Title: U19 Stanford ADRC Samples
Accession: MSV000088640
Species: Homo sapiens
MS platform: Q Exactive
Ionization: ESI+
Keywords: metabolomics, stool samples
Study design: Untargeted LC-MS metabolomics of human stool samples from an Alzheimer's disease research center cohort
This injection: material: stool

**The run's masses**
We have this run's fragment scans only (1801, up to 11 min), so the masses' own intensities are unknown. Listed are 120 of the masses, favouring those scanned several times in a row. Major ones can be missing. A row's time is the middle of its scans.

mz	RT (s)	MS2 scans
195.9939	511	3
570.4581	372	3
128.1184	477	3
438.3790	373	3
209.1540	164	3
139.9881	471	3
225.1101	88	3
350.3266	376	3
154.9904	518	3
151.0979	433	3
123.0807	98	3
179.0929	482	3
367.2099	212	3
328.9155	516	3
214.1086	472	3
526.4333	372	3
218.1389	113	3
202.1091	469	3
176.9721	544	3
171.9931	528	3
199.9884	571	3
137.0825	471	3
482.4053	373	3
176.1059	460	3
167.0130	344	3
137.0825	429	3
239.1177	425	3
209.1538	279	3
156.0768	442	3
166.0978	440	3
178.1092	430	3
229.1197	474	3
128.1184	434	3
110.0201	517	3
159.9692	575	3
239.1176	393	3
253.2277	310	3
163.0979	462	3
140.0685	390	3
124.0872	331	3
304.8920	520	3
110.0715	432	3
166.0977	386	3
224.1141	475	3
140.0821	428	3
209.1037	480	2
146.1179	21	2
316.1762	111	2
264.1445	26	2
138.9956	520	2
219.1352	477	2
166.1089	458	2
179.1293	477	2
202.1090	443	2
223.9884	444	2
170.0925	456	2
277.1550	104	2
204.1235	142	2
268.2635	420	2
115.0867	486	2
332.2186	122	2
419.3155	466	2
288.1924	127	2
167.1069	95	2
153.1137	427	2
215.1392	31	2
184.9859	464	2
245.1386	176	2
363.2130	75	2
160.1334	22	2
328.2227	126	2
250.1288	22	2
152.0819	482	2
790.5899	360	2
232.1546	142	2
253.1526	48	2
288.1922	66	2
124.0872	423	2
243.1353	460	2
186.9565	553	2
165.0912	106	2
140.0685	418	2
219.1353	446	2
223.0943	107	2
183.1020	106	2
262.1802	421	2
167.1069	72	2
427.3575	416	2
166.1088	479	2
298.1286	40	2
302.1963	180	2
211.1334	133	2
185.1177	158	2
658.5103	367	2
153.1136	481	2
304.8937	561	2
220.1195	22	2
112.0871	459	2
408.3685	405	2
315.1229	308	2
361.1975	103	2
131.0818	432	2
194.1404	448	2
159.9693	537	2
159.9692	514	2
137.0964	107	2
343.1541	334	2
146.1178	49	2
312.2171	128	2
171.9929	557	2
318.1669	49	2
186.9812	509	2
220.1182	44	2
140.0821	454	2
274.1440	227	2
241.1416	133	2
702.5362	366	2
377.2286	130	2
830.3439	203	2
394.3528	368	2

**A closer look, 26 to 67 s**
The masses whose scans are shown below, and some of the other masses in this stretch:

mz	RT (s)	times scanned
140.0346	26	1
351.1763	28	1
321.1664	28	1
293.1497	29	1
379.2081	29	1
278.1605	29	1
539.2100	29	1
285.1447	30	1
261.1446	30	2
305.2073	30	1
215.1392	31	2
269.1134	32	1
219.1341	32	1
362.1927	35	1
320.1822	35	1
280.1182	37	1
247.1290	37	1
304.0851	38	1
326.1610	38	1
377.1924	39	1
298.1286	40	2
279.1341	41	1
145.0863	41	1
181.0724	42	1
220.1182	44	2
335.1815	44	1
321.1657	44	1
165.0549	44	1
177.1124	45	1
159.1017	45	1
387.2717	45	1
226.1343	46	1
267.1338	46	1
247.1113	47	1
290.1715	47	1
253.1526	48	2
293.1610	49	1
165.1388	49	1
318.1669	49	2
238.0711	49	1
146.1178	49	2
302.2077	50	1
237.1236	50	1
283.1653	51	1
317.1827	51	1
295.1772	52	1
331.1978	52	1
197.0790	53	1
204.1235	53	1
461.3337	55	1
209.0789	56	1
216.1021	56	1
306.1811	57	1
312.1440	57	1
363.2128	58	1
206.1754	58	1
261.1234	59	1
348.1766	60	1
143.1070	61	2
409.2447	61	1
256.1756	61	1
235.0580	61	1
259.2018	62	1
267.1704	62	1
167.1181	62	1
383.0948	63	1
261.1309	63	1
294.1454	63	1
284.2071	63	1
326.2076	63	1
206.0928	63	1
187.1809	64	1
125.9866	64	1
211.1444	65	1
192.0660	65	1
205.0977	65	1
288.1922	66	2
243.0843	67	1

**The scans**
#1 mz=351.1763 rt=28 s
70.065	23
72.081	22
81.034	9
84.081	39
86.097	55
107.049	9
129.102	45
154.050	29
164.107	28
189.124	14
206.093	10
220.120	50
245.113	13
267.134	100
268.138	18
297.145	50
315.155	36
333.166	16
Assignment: Ion C14H27N2O8+, likely [M+H]+ of C14H26N2O8; structure open.
Fragment ions: 333.166 = C14H25N2O7+ (loss of H2O); 315.155 = C14H23N2O6+ (loss of 2 H2O); 297.145 = C14H21N2O5+ (loss of 3 H2O); 267.134 = C13H19N2O4+; 245.113 = C10H17N2O5+ (loss of C4H10O3); 189.124 = C8H17N2O3+ (loss of C6H10O5); 164.107 = C10H14NO+; 154.050 = C7H8NO3+; 129.102 = C6H13N2O+; 107.049 = C7H7O+; 86.097 = C5H12N+; 84.081 = C5H10N+; 81.034 = C5H5O+; 72.081 = C4H10N+; 70.065 = C4H8N+

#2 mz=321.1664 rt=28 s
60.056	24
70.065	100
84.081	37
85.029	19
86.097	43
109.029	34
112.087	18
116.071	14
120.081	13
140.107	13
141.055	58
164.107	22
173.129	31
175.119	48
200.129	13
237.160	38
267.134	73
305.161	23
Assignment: Best ion formula, uncertain: C13H25N2O7+. A better scan would help confirm this.
Fragment ions: 267.134 = C13H19N2O4+ (loss of 3 H2O); 200.129 = C10H18NO3+ (loss of C3H7NO4); 173.129 = C8H17N2O2+ (loss of C5H8O5); 164.107 = C10H14NO+; 141.055 = C7H9O3+ (loss of C6H16N2O4); 140.107 = C8H14NO+ (loss of C5H11NO6); 120.081 = C8H10N+; 116.071 = C5H10NO2+; 109.029 = C6H5O2+; 86.097 = C5H12N+; 85.029 = C4H5O2+; 84.081 = C5H10N+; 70.065 = C4H8N+

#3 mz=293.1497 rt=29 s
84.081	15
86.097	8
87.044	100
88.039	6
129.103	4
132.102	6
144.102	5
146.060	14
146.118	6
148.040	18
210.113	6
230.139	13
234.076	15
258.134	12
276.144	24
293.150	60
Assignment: Ion C15H21N2O4+, likely [M]+ of C15H21N2O4; structure open.
Candidates for C15H21N2O4 [M]+, with the chance of each: C[N+](C)(C)CCOC(=O)CC1(O)C(=O)Nc2ccccc21 (in silico) 0.23; none of these 0.77
Fragment ions: 293.150 = C15H21N2O4+ precursor; 234.076 = C12H12NO4+ (loss of C3H9N); 210.113 = C11H16NO3+ (loss of C4H5NO); 148.040 = C8H6NO2+ (loss of C7H15NO2); 146.118 = C7H16NO2+ (loss of C8H5NO2); 146.060 = C9H8NO+ (loss of C6H13NO3); 144.102 = C7H14NO2+ (loss of C8H7NO2); 132.102 = C6H14NO2+ (loss of C9H7NO2); 129.103 = C6H13N2O+ (loss of C9H8O3); 88.039 = C3H6NO2+; 87.044 = C4H7O2+; 86.097 = C5H12N+; 84.081 = C5H10N+

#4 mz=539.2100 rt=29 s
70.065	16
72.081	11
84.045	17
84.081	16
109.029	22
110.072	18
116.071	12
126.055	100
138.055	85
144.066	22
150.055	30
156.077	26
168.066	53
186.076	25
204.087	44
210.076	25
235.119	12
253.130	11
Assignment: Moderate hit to (NAG)(DAM)-None, CC(=O)NC1C(OC2C(COC(C)=O)OC(O)C(NC(C)=O)C2OC(C)C(=O)O)OC(CO)C(O)C1O; C21H34N2O14 as [M+H]+. The formula is firmer than the structure.
Fragment ions: 210.076 = C10H12NO4+; 204.087 = C8H14NO5+; 186.076 = C8H12NO4+; 168.066 = C8H10NO3+; 150.055 = C8H8NO2+; 144.066 = C6H10NO3+; 138.055 = C7H8NO2+; 126.055 = C6H8NO2+; 109.029 = C6H5O2+; 84.045 = C4H6NO+

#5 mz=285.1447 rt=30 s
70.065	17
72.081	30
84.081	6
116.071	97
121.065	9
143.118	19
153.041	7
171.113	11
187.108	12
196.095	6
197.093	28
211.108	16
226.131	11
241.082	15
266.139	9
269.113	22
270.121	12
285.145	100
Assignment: Ion C13H21N2O5+, likely [M+H]+ of C13H20N2O5; structure open.
Fragment ions: 285.145 = C13H21N2O5+ precursor; 270.121 = C12H18N2O5+•; 269.113 = C12H17N2O5+ (loss of CH4); 241.082 = C10H13N2O5+ (loss of C3H8); 226.131 = C11H18N2O3+•; 211.108 = C10H15N2O3+ (loss of C3H6O2); 197.093 = C9H13N2O3+ (loss of C4H8O2); 187.108 = C8H15N2O3+ (loss of C5H6O2); 171.113 = C8H15N2O2+ (loss of C5H6O3); 143.118 = C7H15N2O+ (loss of C6H6O4); 121.065 = C8H9O+ (loss of C5H12N2O4); 116.071 = C5H10NO2+ (loss of C8H11NO3); 84.081 = C5H10N+; 72.081 = C4H10N+; 70.065 = C4H8N+

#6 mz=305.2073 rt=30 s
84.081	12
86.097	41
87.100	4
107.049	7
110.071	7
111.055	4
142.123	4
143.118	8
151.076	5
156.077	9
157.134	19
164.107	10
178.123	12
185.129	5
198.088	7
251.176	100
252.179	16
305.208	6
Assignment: Best ion formula, uncertain: C14H29N2O5+.
Fragment ions: 305.208 = C14H29N2O5+ precursor; 251.176 = C14H23N2O2+ (loss of 3 H2O); 185.129 = C9H17N2O2+ (loss of C5H12O3); 178.123 = C11H16NO+; 164.107 = C10H14NO+; 157.134 = C8H17N2O+ (loss of C6H12O4); 151.076 = C9H11O2+; 143.118 = C7H15N2O+ (loss of C7H14O4); 142.123 = C8H16NO+ (loss of C6H13NO4); 111.055 = C5H7N2O+; 107.049 = C7H7O+; 86.097 = C5H12N+; 84.081 = C5H10N+

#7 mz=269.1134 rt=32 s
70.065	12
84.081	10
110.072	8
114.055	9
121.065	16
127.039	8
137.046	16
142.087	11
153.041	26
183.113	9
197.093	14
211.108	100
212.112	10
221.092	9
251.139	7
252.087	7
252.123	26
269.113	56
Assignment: Best ion formula, uncertain: C12H17N2O5+. A better scan would help confirm this.
Fragment ions: 269.113 = C12H17N2O5+ precursor; 252.087 = C12H14NO5+ (loss of NH3); 221.092 = C11H13N2O3+ (loss of CH4O2); 211.108 = C10H15N2O3+ (loss of C2H2O2); 197.093 = C9H13N2O3+ (loss of C3H4O2); 183.113 = C9H15N2O2+ (loss of C3H2O3); 142.087 = C7H12NO2+ (loss of C5H5NO3); 127.039 = C6H7O3+ (loss of C6H10N2O2); 121.065 = C8H9O+ (loss of C4H8N2O4); 114.055 = C5H8NO2+ (loss of C7H9NO3); 84.081 = C5H10N+ (loss of C7H7NO5); 70.065 = C4H8N+ (loss of C8H9NO5)

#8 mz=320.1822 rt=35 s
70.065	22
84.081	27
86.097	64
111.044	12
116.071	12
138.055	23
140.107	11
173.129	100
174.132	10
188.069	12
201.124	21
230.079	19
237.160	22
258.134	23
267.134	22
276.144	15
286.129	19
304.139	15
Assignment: Ion C13H26N3O6+, likely [M+H]+ of C13H25N3O6; structure open. A better scan would help confirm this.
Candidates for C13H25N3O6 [M+H]+, with the chance of each: Ser-Leu-Thr, CC(C)CC(NC(=O)C(N)CO)C(=O)NC(C(=O)O)C(C)O 0.27; Ser-Ile-Thr, CCC(C)C(NC(=O)C(N)CO)C(=O)NC(C(=O)O)C(C)O 0.10; none of these 0.63
Fragment ions: 276.144 = C12H22NO6+ (loss of CH4N2); 267.134 = C13H19N2O4+ (loss of 2 H2O + NH3); 258.134 = C12H20NO5+ (loss of CH6N2O); 230.079 = C10H14O6+•; 201.124 = C9H17N2O3+ (loss of C4H9NO3); 173.129 = C8H17N2O2+ (loss of C5H9NO4); 140.107 = C8H14NO+ (loss of C5H12N2O5); 138.055 = C7H8NO2+; 116.071 = C5H10NO2+; 111.044 = C6H7O2+; 86.097 = C5H12N+; 84.081 = C5H10N+; 70.065 = C4H8N+

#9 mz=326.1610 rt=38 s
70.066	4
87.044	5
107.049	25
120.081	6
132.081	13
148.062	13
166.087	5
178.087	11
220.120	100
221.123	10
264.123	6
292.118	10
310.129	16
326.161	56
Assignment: Best ion formula, uncertain: C17H20N5O2+.
Candidates for C17H19N5O2 [M+H]+, with the chance of each: 4-[[[9-(oxan-2-yl)purin-6-yl]amino]methyl]phenol, Oc1ccc(CNc2ncnc3c2ncn3C2CCCCO2)cc1 0.24; 2-[[[9-(oxan-2-yl)purin-6-yl]amino]methyl]phenol, Oc1ccccc1CNc1ncnc2c1ncn2C1CCCCO1 0.03; none of these 0.73
Fragment ions: 326.161 = C17H20N5O2+ precursor; 220.120 = C10H14N5O+ (loss of C7H6O); 178.087 = C10H12NO2+ (loss of C7H8N4); 166.087 = C9H12NO2+ (loss of C8H8N4); 148.062 = C6H6N5+ (loss of C11H14O2); 132.081 = C9H10N+ (loss of C8H10N4O2); 120.081 = C8H10N+; 107.049 = C7H7O+; 87.044 = C4H7O2+; 70.066 = C4H8N+

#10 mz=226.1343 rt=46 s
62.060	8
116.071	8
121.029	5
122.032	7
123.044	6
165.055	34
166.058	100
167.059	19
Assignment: Unknown.

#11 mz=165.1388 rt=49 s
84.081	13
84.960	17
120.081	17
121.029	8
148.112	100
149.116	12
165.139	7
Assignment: Ion formula C10H17N2+; adduct and structure open.
Candidates for C10H16N2 [M+H]+, with the chance of each: 2-(1-methylpyrrol-2-yl)piperidine, Cn1cccc1C1CCCCN1 0.14; none of these 0.86
Fragment ions: 165.139 = C10H17N2+ precursor; 148.112 = C10H14N+ (loss of NH3); 120.081 = C8H10N+ (loss of C2H7N); 84.081 = C5H10N+ (loss of C5H7N)

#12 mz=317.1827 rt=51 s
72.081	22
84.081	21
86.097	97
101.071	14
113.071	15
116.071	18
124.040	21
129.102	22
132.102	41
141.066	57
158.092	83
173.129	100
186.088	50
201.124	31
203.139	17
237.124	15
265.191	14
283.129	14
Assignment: Ion C13H25N4O5+, likely [M+H]+ of C13H24N4O5; structure open. Likely class: Polypeptides.
Candidates for C13H24N4O5 [M+H]+, with the chance of each: Asn-Ala-Ile, CCC(C)C(NC(=O)C(C)NC(=O)C(N)CC(N)=O)C(=O)O 0.11; Asn-Ala-Leu, CC(C)CC(NC(=O)C(C)NC(=O)C(N)CC(N)=O)C(=O)O 0.11; none of these 0.78
Fragment ions: 237.124 = C12H17N2O3+; 203.139 = C9H19N2O3+ (loss of C4H6N2O2); 201.124 = C9H17N2O3+ (loss of C4H8N2O2); 186.088 = C7H12N3O3+ (loss of C6H13NO2); 173.129 = C8H17N2O2+ (loss of C5H8N2O3); 158.092 = C6H12N3O2+ (loss of C7H13NO3); 141.066 = C6H9N2O2+ (loss of C7H16N2O3); 132.102 = C6H14NO2+ (loss of C7H11N3O3); 129.102 = C6H13N2O+ (loss of C7H12N2O4); 124.040 = C6H6NO2+ (loss of C7H19N3O3); 116.071 = C5H10NO2+; 113.071 = C5H9N2O+; 101.071 = C4H9N2O+; 86.097 = C5H12N+; 84.081 = C5H10N+; 72.081 = C4H10N+

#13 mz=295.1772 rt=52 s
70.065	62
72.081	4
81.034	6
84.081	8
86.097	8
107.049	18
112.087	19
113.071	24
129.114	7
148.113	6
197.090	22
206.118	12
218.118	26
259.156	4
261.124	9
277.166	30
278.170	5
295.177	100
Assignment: Formula C14H22N4O3 ([M+H]+), rings plus double bonds: 6. No structure assigned.
Fragment ions: 295.177 = C14H23N4O3+ precursor; 277.166 = C14H21N4O2+ (loss of H2O); 259.156 = C14H19N4O+ (loss of 2 H2O); 218.118 = C13H16NO2+ (loss of CH7N3O); 206.118 = C12H16NO2+ (loss of C2H7N3O); 148.113 = C10H14N+ (loss of C4H9N3O3); 129.114 = C5H13N4+ (loss of C9H10O3); 113.071 = C5H9N2O+ (loss of C9H14N2O2); 112.087 = C5H10N3+ (loss of C9H13NO3); 107.049 = C7H7O+ (loss of C7H16N4O2); 86.097 = C5H12N+; 84.081 = C5H10N+; 81.034 = C5H5O+; 72.081 = C4H10N+; 70.065 = C4H8N+

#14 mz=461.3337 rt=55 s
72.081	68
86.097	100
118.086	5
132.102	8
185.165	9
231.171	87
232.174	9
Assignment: Ion formula C22H45N4O6+; adduct and structure open.
Fragment ions: 231.171 = C11H23N2O3+; 185.165 = C10H21N2O+; 132.102 = C6H14NO2+; 118.086 = C5H12NO2+; 86.097 = C5H12N+; 72.081 = C4H10N+

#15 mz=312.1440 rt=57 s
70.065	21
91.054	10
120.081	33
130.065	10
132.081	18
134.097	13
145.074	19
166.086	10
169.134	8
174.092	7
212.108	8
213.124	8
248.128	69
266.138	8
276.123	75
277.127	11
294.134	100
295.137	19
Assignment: Ion C15H22NO6+, likely [M+H]+ of C15H21NO6; structure open.
Candidates for C15H21NO6 [M+H]+, with the chance of each: CC1OC(O)(CNC(Cc2ccccc2)C(=O)O)C(O)C1O (in silico) 0.13; none of these 0.87
Fragment ions: 294.134 = C15H20NO5+ (loss of H2O); 276.123 = C15H18NO4+ (loss of 2 H2O); 266.138 = C14H20NO4+ (loss of CH2O2); 248.128 = C14H18NO3+ (loss of CH2O2 + H2O); 212.108 = C14H14NO+; 174.092 = C11H12NO+ (loss of C4H10O5); 166.086 = C9H12NO2+ (loss of C6H10O4); 134.097 = C9H12N+ (loss of C6H10O6); 132.081 = C9H10N+ (loss of C6H12O6); 130.065 = C9H8N+ (loss of C6H14O6); 120.081 = C8H10N+ (loss of C7H12O6); 91.054 = C7H7+; 70.065 = C4H8N+

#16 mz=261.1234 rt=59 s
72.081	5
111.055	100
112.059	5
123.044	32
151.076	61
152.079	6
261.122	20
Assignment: Ion C14H17N2O3+, likely [M+H]+ of C14H16N2O3; structure open.
Fragment ions: 261.122 = C14H17N2O3+ precursor; 151.076 = C9H11O2+ (loss of C5H6N2O); 123.044 = C7H7O2+ (loss of C7H10N2O); 111.055 = C5H7N2O+ (loss of C9H10O2); 72.081 = C4H10N+ (loss of C10H7NO3)

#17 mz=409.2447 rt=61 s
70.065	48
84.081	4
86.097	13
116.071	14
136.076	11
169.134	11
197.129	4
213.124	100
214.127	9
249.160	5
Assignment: Ion C20H33N4O5+, likely [M+H]+ of C20H32N4O5; structure open.
Candidates for C20H32N4O5 [M+H]+, with the chance of each: CC(C)C(N)C(=O)N1CCCC1C(=O)N1CCCC1C(=O)N1CCCC1C(=O)O (in silico) 0.08; CC(C)C(NC(=O)C1CCCN1)C(=O)N1CCCC1C(=O)N1CCCC1C(=O)O (in silico) 0.07; none of these 0.85
Fragment ions: 249.160 = C14H21N2O2+ (loss of C6H12N2O3); 213.124 = C10H17N2O3+ (loss of C10H16N2O2); 197.129 = C10H17N2O2+; 169.134 = C9H17N2O+; 136.076 = C8H10NO+; 116.071 = C5H10NO2+; 86.097 = C5H12N+; 84.081 = C5H10N+; 70.065 = C4H8N+

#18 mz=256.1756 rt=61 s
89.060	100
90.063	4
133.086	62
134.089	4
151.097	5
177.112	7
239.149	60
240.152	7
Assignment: C10H22O6, seen as [M+NH4]+; assigned to pentaethylene glycol, OCCOCCOCCOCCOCCO.
Candidates for C10H22O6 [M+NH4]+, with the chance of each: pentaethylene glycol, OCCOCCOCCOCCOCCO 0.91; none of these 0.09
Fragment ions: 239.149 = C10H23O6+ (loss of NH3); 177.112 = C8H17O4+ (piece *CCOCCOCCOCCO); 151.097 = C6H15O4+ (piece *OCCOCCOCCO); 133.086 = C6H13O3+ (piece *CCOCCOCCO); 89.060 = C4H9O2+ (piece *CCOCCO)

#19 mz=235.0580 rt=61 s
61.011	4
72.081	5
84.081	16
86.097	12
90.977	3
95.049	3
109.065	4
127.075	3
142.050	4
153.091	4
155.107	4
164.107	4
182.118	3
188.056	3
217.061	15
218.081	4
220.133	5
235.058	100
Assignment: Fragments with one fitting formula: 142.050 C6H8NO3+, 127.075 C7H11O2+, 109.065 C7H9O+, 95.049 C6H7O+, 86.097 C5H12N+, 84.081 C5H10N+, 72.081 C4H10N+. Commonly read as 86.097 (leucine or isoleucine immonium), 84.081 (lysine or pipecolate immonium), though other structures fit.

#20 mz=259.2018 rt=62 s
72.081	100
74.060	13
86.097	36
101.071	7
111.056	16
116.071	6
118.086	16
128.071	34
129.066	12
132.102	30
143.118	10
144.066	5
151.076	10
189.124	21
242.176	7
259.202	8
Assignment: Ion C13H27N2O3+, likely [M+H]+ of C13H26N2O3; structure open.
Candidates for C13H26N2O3 [M+H]+, with the chance of each: NCCCCNC(=O)CCCCCCCC(=O)O (in silico) 0.15; none of these 0.85
Fragment ions: 259.202 = C13H27N2O3+ precursor; 242.176 = C13H24NO3+ (loss of NH3); 189.124 = C8H17N2O3+ (loss of C5H10); 144.066 = C6H10NO3+ (loss of C7H17N); 143.118 = C7H15N2O+ (loss of C6H12O2); 132.102 = C6H14NO2+ (loss of C7H13NO); 129.066 = C5H9N2O2+ (loss of C8H18O); 128.071 = C6H10NO2+ (loss of C7H17NO); 118.086 = C5H12NO2+ (loss of C8H15NO); 116.071 = C5H10NO2+ (loss of C8H17NO); 111.056 = C5H7N2O+; 101.071 = C4H9N2O+ (loss of C9H18O2); 86.097 = C5H12N+ (loss of C8H15NO3); 74.060 = C3H8NO+ (loss of C10H19NO2); 72.081 = C4H10N+ (loss of C9H17NO3)

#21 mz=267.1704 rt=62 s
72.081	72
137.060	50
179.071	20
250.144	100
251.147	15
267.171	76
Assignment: [M+H]+ of C14H22N2O3, probably COc1cc(CCC(=O)NCCCCN)ccc1O.
Candidates for C14H22N2O3 [M+H]+, with the chance of each: COc1cc(CCC(=O)NCCCCN)ccc1O 0.77; none of these 0.23
Fragment ions: 267.171 = C14H23N2O3+ precursor; 250.144 = C14H20NO3+ (loss of NH3); 179.071 = C10H11O3+ (piece *C(=O)CCc1ccc(O)c(OC)c1); 137.060 = C8H9O2+ (piece *Cc1ccc(O)c(OC)c1); 72.081 = C4H10N+ (piece *CCCCN)

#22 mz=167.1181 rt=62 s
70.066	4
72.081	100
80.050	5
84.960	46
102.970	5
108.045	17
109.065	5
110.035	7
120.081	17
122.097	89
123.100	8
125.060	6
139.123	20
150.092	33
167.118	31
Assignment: Ion formula C9H15N2O+; adduct and structure open.
Candidates for C9H14N2O [M+H]+, with the chance of each: NCCCCn1cccc1C=O (in silico) 0.12; NCCCCc1ccc(C=O)[nH]1 (in silico) 0.04; none of these 0.84
Fragment ions: 167.118 = C9H15N2O+ precursor; 150.092 = C9H12NO+ (loss of NH3); 139.123 = C8H15N2+ (loss of CO); 122.097 = C8H12N+ (loss of CH3NO); 120.081 = C8H10N+ (loss of CH5NO); 109.065 = C7H9O+ (loss of C2H6N2); 108.045 = C6H6NO+ (loss of C3H9N); 80.050 = C5H6N+ (loss of C4H9NO); 72.081 = C4H10N+ (loss of C5H5NO); 70.066 = C4H8N+ (loss of C5H7NO)

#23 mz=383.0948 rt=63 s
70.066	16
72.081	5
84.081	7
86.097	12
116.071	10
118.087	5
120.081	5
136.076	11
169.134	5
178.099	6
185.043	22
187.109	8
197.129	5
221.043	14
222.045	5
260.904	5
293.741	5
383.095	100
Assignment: Neutral losses: C6H10O5 to 221.043. Fragments with one fitting formula: 169.134 C9H17N2O+, 120.081 C8H10N+, 118.087 C5H12NO2+, 116.071 C5H10NO2+, 86.097 C5H12N+, 84.081 C5H10N+, 72.081 C4H10N+, 70.066 C4H8N+. Commonly read as 120.081 (phenylalanine immonium), 86.097 (leucine or isoleucine immonium), 84.081 (lysine or pipecolate immonium), though other structures fit.

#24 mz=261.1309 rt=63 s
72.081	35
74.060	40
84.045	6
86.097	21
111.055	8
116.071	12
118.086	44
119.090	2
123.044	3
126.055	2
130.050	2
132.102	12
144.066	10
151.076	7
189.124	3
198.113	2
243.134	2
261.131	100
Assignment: Elutes with scan 18, and the two masses fit one molecule, C10H22O6, as [M+NH4]+ there and [M+Na]+ here. Going by this scan only: Fragments with one fitting formula: 132.102 C6H14NO2+, 126.055 C6H8NO2+, 118.086 C5H12NO2+, 116.071 C5H10NO2+, 111.055 C5H7N2O+, 86.097 C5H12N+, 84.045 C4H6NO+, 74.060 C3H8NO+, 72.081 C4H10N+. Commonly read as 86.097 (leucine or isoleucine immonium), though other structures fit. Candidate ion formulas, none certain: C8H17N6O4+ 0.34.

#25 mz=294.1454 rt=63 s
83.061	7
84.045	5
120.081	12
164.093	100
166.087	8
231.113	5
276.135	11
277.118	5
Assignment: Ion formula C14H20N3O4+; adduct and structure open.

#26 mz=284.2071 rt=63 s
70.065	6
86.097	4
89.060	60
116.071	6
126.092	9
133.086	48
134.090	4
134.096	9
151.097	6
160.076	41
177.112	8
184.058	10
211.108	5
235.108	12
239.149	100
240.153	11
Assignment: Tentatively 3,6,9,12,15-Pentaoxaheptadecan-1-ol, CCOCCOCCOCCOCCOCCO (C12H26O6, [M+NH4]+).
Candidates for C12H26O6 [M+NH4]+, with the chance of each: 3,6,9,12,15-Pentaoxaheptadecan-1-ol, CCOCCOCCOCCOCCOCCO 0.51; none of these 0.49
Fragment ions: 239.149 = C10H23O6+ (loss of C2H7N); 151.097 = C6H15O4+ (loss of C6H15NO2); 133.086 = C6H13O3+; 89.060 = C4H9O2+

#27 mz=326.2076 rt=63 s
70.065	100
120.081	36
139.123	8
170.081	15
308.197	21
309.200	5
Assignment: Ion C16H28N3O4+, likely [M+H]+ of C16H27N3O4; structure open.
Candidates for C16H27N3O4 [M+H]+, with the chance of each: Ile-Pro-Pro, CCC(C)C(N)C(=O)N1CCCC1C(=O)N1CCCC1C(=O)O 0.18; Leu-Pro-Pro, CC(C)CC(N)C(=O)N1CCCC1C(=O)N1CCCC1C(=O)O 0.11; Pro-Ile-Pro, CCC(C)C(NC(=O)C1CCCN1)C(=O)N1CCCC1C(=O)O 0.03; none of these 0.68
Fragment ions: 308.197 = C16H26N3O3+ (loss of H2O); 170.081 = C8H12NO3+ (loss of C8H16N2O); 139.123 = C8H15N2+ (loss of C8H13NO4); 120.081 = C8H10N+; 70.065 = C4H8N+

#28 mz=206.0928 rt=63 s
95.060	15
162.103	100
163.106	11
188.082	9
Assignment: Ion C10H12N3O2+, likely [M+H]+ of C10H11N3O2; structure open.
Candidates for C10H11N3O2 [M+H]+, with the chance of each: 3-(1H-imidazol-5-yl)-2-pyrrol-1-ylpropanoic acid, O=C(O)C(Cc1cnc[nH]1)n1cccc1 0.43; 6H-pyridazino[1,2-a]diazepin-7-ylcarbamic acid, O=C(O)NC1=CC=CN2C=CC=CN2C1 0.09; none of these 0.48
Fragment ions: 188.082 = C10H10N3O+ (loss of H2O); 162.103 = C9H12N3+ (loss of CO2); 95.060 = C5H7N2+ (loss of C5H5NO2)

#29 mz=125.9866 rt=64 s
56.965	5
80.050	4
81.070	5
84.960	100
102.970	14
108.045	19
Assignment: Likely calcium adduct ion: CaC3H4NO2+.

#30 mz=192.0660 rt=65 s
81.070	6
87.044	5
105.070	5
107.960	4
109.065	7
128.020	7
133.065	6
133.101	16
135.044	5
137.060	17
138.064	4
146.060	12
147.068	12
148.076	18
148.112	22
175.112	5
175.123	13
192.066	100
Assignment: Best ion formula, uncertain: C10H10NO3+. Possibly formed in the source.

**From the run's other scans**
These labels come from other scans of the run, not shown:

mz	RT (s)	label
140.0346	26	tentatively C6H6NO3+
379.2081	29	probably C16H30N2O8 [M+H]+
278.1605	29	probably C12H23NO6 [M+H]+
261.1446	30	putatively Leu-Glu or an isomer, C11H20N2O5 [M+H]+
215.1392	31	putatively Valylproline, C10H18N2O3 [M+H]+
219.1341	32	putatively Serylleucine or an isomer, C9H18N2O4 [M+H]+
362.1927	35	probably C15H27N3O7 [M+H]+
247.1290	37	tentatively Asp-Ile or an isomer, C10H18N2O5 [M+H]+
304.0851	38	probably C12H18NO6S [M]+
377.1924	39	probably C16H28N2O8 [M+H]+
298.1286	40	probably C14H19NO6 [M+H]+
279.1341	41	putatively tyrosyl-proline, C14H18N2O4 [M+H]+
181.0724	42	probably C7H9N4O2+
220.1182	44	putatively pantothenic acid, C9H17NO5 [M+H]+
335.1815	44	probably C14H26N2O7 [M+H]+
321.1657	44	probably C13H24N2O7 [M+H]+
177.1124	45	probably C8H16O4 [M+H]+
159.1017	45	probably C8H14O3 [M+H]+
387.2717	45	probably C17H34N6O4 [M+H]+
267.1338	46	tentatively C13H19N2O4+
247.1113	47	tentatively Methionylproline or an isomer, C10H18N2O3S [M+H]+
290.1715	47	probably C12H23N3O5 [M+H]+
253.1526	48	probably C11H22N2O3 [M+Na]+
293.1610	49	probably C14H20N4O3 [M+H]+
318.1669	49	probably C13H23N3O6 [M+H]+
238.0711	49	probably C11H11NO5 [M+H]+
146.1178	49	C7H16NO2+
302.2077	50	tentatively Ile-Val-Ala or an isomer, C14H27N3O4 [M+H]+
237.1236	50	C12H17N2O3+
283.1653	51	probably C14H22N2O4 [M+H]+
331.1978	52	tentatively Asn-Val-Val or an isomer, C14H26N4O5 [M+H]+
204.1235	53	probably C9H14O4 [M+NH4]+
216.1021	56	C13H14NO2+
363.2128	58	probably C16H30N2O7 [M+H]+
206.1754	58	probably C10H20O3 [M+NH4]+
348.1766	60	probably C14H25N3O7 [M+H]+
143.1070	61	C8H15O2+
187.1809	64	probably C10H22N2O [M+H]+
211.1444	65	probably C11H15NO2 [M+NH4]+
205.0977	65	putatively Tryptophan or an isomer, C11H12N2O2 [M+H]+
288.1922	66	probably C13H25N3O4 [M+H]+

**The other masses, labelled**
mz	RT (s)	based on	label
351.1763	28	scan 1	probably C14H26N2O8 [M+H]+
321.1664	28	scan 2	tentatively C13H25N2O7+
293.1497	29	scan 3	probably C15H21N2O4 [M]+
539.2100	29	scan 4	tentatively (NAG)(DAM)-None or an isomer, C21H34N2O14 [M+H]+
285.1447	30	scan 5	probably C13H20N2O5 [M+H]+
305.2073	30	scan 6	tentatively C14H29N2O5+
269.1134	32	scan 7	tentatively C12H17N2O5+
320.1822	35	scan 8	probably C13H25N3O6 [M+H]+
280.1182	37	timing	probably [M+H-H2O]+ of the molecule that gives 298.1286 (C14H19NO6)
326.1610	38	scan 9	tentatively C17H20N5O2+
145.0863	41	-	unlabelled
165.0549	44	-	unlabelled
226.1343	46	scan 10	unlabelled
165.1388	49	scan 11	C10H17N2+
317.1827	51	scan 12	probably C13H24N4O5 [M+H]+
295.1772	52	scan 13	probably C14H22N4O3 [M+H]+
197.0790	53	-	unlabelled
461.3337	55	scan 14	C22H45N4O6+
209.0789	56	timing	probably [M+Na]+ of the molecule that gives 204.1235 (C9H14O4)
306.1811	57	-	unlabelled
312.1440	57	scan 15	probably C15H21NO6 [M+H]+
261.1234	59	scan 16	probably C14H16N2O3 [M+H]+
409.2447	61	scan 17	probably C20H32N4O5 [M+H]+
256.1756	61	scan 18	pentaethylene glycol, C10H22O6 [M+NH4]+, usually a lab contaminant
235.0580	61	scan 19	unlabelled
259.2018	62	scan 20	probably C13H26N2O3 [M+H]+
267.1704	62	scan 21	likely COc1cc(CCC(=O)NCCCCN)ccc1O, C14H22N2O3 [M+H]+
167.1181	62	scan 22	C9H15N2O+
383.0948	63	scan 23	unlabelled
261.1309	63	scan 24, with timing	probably [M+Na]+ of the molecule that gives 256.1756 (pentaethylene glycol), usually a lab contaminant
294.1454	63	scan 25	probably C14H20N3O4+
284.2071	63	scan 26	tentatively 3,6,9,12,15-Pentaoxaheptadecan-1-ol, C12H26O6 [M+NH4]+, usually a lab contaminant
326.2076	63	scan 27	probably C16H27N3O4 [M+H]+
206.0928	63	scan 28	probably C10H11N3O2 [M+H]+
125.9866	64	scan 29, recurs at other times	probably a calcium adduct ion (perhaps background, or a peak's tail)
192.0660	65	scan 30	tentatively C10H10NO3+
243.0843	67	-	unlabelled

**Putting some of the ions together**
- At 40 s, 2 masses probably come from one molecule, C14H19NO6: 298.1286 [M+H]+ and 280.1182 [M+H-H2O]+.
- At 53 s, 2 masses probably come from one molecule, C9H14O4: 204.1235 [M+NH4]+ and 209.0789 [M+Na]+.
- At 61 s, 2 masses probably come from one molecule, pentaethylene glycol (C10H22O6), usually a lab contaminant: 256.1756 [M+NH4]+ and 261.1309 [M+Na]+.